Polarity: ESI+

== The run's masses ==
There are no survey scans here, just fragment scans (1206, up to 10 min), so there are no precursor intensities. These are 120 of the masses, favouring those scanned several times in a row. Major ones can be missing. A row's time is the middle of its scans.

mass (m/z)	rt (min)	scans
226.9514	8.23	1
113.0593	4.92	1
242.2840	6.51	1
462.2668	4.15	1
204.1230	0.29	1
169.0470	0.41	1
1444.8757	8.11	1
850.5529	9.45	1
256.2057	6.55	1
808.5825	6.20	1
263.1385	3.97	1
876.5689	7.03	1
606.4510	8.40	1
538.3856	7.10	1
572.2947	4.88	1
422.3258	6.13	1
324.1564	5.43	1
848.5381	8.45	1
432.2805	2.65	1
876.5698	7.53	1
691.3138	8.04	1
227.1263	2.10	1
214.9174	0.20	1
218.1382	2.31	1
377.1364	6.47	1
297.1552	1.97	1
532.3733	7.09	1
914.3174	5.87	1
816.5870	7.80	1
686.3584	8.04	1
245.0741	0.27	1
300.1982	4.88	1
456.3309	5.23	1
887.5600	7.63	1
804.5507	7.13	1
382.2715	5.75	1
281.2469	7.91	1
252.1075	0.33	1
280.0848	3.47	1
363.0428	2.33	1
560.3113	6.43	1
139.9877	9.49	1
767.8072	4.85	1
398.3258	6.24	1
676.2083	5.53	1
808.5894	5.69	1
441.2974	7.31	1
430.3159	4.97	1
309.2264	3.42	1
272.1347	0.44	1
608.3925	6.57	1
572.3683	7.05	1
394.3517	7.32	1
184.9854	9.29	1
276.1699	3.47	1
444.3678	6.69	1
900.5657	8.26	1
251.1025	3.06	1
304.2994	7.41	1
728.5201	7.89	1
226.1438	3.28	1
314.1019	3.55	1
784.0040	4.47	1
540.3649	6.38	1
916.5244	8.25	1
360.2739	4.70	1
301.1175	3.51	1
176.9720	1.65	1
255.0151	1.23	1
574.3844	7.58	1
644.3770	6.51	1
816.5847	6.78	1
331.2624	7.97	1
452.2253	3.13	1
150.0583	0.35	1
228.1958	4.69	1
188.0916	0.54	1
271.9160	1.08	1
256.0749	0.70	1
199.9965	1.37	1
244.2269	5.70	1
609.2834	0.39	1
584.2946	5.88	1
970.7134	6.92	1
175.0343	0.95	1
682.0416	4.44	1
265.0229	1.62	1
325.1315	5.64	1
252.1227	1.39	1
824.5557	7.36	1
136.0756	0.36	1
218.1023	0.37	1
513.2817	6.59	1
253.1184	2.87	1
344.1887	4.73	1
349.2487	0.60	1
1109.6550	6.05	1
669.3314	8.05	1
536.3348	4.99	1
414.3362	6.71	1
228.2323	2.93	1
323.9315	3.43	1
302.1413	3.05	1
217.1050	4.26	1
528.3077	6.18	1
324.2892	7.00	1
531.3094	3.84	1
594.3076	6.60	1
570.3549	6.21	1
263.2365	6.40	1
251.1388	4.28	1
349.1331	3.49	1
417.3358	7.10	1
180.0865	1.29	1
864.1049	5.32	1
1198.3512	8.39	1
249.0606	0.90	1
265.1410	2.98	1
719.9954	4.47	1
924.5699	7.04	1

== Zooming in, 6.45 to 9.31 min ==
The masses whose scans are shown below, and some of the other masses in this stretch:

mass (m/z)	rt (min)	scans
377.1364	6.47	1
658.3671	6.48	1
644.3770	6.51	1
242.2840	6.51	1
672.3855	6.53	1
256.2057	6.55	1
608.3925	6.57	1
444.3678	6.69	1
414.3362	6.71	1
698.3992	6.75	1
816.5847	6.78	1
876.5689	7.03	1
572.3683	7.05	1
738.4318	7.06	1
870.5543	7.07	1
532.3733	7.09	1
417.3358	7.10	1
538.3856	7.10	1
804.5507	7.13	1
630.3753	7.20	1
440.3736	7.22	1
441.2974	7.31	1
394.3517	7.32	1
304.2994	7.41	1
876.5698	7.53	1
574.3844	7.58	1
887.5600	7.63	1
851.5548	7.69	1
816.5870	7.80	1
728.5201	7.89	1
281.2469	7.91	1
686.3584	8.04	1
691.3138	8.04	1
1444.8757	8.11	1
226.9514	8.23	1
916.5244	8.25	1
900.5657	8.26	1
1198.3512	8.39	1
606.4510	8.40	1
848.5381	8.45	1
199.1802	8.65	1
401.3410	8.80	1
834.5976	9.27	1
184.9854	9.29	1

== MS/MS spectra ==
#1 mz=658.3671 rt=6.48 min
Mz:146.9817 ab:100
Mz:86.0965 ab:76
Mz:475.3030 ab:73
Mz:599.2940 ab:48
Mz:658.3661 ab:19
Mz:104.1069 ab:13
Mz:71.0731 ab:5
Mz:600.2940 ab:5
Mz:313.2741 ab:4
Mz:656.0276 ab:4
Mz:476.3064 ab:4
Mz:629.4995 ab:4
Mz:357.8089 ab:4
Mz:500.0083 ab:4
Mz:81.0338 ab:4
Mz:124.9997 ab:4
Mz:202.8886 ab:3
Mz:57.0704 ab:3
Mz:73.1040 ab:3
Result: Tentative composition C31H58NNaO10P+.
Peaks: 86.0965 C5H12N+; 104.1069 C5H14NO+; 146.9817 C2H5NaO4P+; 313.2741 C19H37O3+; 599.2940 C28H49NaO10P+ loss of C3H9N; 658.3661 precursor

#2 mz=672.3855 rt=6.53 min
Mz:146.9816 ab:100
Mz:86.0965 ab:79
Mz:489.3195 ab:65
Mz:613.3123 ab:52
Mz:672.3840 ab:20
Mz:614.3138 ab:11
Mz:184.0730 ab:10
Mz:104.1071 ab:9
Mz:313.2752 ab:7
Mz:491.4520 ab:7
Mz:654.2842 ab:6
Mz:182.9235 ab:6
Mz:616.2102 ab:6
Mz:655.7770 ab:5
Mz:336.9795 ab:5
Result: Likely the lipid PC 24:2;O2 (C32H60NO10P, [M+Na]+). Confidence 0.85.
Peaks: 86.0965 C5H12N+; 104.1071 C5H14NO+; 146.9816 C2H5NaO4P+; 613.3123 C29H51NaO10P+ loss of C3H9N; 672.3840 precursor

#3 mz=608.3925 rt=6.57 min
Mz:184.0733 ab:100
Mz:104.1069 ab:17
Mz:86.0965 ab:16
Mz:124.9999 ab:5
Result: Likely formula C30H58NO9P ([M+H]+, ion C30H59NO9P+). Confidence 0.93.
Peaks: 86.0965 C5H12N+; 104.1069 C5H14NO+; 124.9999 C2H6O4P+; 184.0733 C5H15NO4P+

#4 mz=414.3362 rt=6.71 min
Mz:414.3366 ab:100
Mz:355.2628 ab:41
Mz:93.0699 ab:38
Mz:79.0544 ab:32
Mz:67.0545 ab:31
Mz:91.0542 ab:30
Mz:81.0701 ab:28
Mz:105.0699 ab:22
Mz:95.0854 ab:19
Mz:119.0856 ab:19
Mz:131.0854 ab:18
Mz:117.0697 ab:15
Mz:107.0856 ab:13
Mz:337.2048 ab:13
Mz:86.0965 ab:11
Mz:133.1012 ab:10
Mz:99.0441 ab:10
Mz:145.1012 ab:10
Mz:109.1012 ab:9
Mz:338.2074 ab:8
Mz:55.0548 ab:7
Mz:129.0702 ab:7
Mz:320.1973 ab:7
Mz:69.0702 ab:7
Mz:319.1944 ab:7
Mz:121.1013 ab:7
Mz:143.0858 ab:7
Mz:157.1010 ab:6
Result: Composition C27H44NO2+; not identified further. Confidence 1.00.
Peaks: 55.0548 C4H7+; 67.0545 C5H7+; 69.0702 C5H9+; 79.0544 C6H7+; 81.0701 C6H9+; 86.0965 C5H12N+; 91.0542 C7H7+; 93.0699 C7H9+; 95.0854 C7H11+; 99.0441 C5H7O2+; 105.0699 C8H9+; 107.0856 C8H11+; 109.1012 C8H13+; 117.0697 C9H9+; 119.0856 C9H11+; 121.1013 C9H13+; 129.0702 C10H9+; 131.0854 C10H11+; 133.1012 C10H13+; 143.0858 C11H11+; 145.1012 C11H13+; 157.1010 C12H13+; 355.2628 C24H35O2+ loss of C3H9N; 414.3366 precursor

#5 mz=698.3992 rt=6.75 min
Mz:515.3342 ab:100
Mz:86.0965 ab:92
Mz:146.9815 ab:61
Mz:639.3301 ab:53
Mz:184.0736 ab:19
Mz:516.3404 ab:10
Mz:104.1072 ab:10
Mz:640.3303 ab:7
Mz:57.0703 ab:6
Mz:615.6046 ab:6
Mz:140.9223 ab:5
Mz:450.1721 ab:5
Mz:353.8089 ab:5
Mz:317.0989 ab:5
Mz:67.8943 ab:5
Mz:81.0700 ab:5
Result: Likely formula C34H62NO10P ([M+Na]+, ion C34H62NNaO10P+). Confidence 0.92.
Peaks: 57.0703 C4H9+; 81.0700 C6H9+; 86.0965 C5H12N+; 104.1072 C5H14NO+; 146.9815 C2H5NaO4P+

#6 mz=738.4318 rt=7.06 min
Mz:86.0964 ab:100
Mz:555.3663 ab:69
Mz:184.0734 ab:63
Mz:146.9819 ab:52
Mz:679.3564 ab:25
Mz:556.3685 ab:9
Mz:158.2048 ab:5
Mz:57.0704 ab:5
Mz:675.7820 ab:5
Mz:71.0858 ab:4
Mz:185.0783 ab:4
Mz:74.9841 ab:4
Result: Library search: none. No formula scored well. Small ions: 86.0964 C5H12N+, 57.0704 C4H9+.

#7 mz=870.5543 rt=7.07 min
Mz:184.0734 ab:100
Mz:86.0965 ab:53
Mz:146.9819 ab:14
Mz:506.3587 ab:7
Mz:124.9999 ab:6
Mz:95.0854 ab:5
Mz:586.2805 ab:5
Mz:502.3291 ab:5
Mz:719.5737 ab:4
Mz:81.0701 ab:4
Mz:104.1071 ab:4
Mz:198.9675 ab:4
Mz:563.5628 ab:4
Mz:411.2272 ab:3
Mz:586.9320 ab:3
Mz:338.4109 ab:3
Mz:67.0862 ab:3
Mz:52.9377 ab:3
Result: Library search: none. No formula scored well. Small ions: 95.0854 C7H11+, 86.0965 C5H12N+.

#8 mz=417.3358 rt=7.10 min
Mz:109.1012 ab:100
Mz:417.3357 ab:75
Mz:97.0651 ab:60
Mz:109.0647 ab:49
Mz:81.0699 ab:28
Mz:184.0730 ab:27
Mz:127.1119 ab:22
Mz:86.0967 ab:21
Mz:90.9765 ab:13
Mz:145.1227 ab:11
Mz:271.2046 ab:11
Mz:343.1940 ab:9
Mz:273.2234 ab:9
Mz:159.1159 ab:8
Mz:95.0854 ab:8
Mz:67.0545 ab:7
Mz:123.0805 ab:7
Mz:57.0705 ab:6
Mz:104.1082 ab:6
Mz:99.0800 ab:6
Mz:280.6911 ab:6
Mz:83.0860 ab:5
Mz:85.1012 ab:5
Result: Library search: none. No formula scored well. Small ions: 145.1227 C8H17O2+, 127.1119 C8H15O+, 123.0805 C8H11O+, 109.1012 C8H13+, 109.0647 C7H9O+, 99.0800 C6H11O+, 97.0651 C6H9O+, 95.0854 C7H11+, 86.0967 C5H12N+, 85.1012 C6H13+, 83.0860 C6H11+, 81.0699 C6H9+, 67.0545 C5H7+.

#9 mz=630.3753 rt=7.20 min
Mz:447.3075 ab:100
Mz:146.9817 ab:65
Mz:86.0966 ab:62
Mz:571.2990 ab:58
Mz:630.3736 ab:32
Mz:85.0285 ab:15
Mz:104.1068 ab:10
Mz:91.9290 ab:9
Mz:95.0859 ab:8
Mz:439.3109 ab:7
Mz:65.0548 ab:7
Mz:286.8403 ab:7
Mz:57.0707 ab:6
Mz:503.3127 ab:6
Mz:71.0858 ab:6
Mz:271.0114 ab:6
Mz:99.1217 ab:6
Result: Tentatively the lipid PC 22:1;O (C30H58NO9P, [M+Na]+). Confidence 0.63.
Peaks: 57.0707 C4H9+; 71.0858 C5H11+; 85.0285 C4H5O2+; 86.0966 C5H12N+; 95.0859 C7H11+; 104.1068 C5H14NO+; 146.9817 C2H5NaO4P+; 447.3075 C25H44NaO5+; 571.2990 C27H49NaO9P+ loss of C3H9N; 630.3736 precursor

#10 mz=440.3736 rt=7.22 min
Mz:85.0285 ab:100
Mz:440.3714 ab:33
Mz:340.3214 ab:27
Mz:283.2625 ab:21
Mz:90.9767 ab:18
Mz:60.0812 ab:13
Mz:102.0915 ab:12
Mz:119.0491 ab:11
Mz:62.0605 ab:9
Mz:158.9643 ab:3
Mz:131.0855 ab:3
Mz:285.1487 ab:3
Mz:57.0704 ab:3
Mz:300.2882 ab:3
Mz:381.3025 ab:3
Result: Lipid: CAR 19:1 (C26H49NO4, [M+H]+).
Peaks: 60.0812 C3H10N+; 62.0605 C2H8NO+; 85.0285 C4H5O2+; 102.0915 C5H12NO+; 119.0491 C8H7O+; 283.2625 C18H35O2+; 340.3214 C21H42NO2+; 440.3714 precursor

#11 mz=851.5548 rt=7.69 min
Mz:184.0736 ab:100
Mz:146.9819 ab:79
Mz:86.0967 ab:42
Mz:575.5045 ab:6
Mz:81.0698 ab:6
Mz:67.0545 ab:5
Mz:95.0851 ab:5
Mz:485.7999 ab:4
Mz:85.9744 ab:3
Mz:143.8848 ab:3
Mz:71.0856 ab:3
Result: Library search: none. No formula scored well. Small ions: 86.0967 C5H12N+, 81.0698 C6H9+, 67.0545 C5H7+.

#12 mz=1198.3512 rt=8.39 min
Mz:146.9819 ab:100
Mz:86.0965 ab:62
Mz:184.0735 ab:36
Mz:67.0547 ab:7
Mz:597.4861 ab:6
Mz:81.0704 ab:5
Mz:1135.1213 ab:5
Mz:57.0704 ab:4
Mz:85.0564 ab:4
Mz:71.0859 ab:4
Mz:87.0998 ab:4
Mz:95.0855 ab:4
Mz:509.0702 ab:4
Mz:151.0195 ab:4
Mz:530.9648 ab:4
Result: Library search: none. No formula scored well. Small ions: 86.0965 C5H12N+, 67.0547 C5H7+.

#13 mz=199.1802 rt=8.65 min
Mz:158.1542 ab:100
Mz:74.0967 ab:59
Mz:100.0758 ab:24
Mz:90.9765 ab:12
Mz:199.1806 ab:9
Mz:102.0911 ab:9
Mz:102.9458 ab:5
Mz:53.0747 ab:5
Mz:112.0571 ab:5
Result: Composition C11H23N2O+; not identified further. Confidence 0.99. Likely class: Organic carbonic acids and derivatives.
Peaks: 74.0967 C4H12N+; 100.0758 C5H10NO+ loss of C6H13N; 102.0911 C5H12NO+ loss of C6H11N; 158.1542 C9H20NO+ loss of C2H3N; 199.1806 precursor

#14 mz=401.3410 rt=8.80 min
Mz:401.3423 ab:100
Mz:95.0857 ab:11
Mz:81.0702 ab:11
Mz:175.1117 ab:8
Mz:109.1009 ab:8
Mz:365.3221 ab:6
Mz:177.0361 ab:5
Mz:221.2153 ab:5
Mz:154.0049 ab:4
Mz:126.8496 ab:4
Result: Likely 7-Oxocholesterol, CC(C)CCCC(C)C1CCC2C3C(=O)C=C4CC(O)CCC4(C)C3CCC12C (C27H44O2, [M+H]+). Confidence 0.74.
Chance of each structure for C27H44O2 [M+H]+: 7-Oxocholesterol, CC(C)CCCC(C)C1CCC2C3C(=O)C=C4CC(O)CCC4(C)C3CCC12C, p=0.74; CC(C)CCCC(C)C1CCC2C3C(C=O)=C4CC(O)CCC4(C)C3CCC12C, p=0.05; CCCCCCCCC1CCC2C3C(=O)C=C4CC(O)CCC4(C)C3CCC12C, p=0.04; CC(C)CCCC(C)C1CCC2C3CCC45OC4C(=O)CCC5(C)C3CCC12C, p=0.03; none of these, p=0.14
Peaks: 81.0702 C6H9+; 95.0857 C7H11+; 109.1009 C8H13+; 175.1117 C12H15O+; 401.3423 precursor

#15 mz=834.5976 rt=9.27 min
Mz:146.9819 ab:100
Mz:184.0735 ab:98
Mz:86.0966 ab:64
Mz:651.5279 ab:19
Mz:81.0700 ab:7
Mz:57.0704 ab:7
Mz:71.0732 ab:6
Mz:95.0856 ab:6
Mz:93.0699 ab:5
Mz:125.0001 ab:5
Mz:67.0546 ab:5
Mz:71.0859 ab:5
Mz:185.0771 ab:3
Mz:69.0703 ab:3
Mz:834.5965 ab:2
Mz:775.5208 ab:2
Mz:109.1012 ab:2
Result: Composition C48H85NO8P+; not identified further. Confidence 0.99.
Peaks: 57.0704 C4H9+; 67.0546 C5H7+; 71.0859 C5H11+; 81.0700 C6H9+; 86.0966 C5H12N+; 93.0699 C7H9+; 95.0856 C7H11+; 125.0001 C2H6O4P+; 184.0735 C5H15NO4P+; 834.5965 precursor

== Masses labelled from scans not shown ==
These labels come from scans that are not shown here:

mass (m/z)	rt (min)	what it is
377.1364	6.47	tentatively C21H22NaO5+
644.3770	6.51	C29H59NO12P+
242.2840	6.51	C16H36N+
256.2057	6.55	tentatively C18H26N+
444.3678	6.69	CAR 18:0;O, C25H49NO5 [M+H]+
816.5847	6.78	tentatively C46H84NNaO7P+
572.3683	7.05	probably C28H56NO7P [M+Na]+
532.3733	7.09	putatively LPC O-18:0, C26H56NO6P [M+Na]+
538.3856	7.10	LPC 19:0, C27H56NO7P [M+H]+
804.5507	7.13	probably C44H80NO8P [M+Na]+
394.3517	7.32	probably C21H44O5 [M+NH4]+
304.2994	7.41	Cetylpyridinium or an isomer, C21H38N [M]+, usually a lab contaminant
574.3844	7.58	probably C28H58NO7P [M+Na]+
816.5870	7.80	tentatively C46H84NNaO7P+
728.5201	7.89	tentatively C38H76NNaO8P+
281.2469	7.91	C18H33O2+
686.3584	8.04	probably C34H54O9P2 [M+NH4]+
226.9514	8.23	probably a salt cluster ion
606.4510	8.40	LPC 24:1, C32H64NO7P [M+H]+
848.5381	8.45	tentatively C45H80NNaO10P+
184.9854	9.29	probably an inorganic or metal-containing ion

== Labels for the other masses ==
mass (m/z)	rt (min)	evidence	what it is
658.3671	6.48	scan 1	tentatively C31H58NNaO10P+
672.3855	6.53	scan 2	likely PC 24:2;O2, C32H60NO10P [M+Na]+
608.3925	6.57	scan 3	probably C30H58NO9P [M+H]+
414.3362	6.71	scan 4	C27H44NO2+
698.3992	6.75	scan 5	probably C34H62NO10P [M+Na]+
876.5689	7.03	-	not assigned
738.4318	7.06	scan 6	not assigned
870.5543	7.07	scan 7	not assigned
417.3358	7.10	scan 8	not assigned
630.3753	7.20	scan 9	tentatively PC 22:1;O, C30H58NO9P [M+Na]+
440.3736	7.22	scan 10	CAR 19:1, C26H49NO4 [M+H]+
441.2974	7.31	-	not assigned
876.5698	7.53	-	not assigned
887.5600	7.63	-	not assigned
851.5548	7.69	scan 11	not assigned
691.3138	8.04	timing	probably [M+Na]+ of the molecule that gives 686.3584 (C34H54O9P2)
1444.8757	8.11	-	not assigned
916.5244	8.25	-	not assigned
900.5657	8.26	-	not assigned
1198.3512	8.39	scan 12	not assigned
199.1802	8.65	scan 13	C11H23N2O+
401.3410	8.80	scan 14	likely 7-Oxocholesterol, C27H44O2 [M+H]+
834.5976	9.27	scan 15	C48H85NO8P+

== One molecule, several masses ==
- At 8.04 min, 2 masses probably come from one molecule, C34H54O9P2: 686.3584 [M+NH4]+ and 691.3138 [M+Na]+.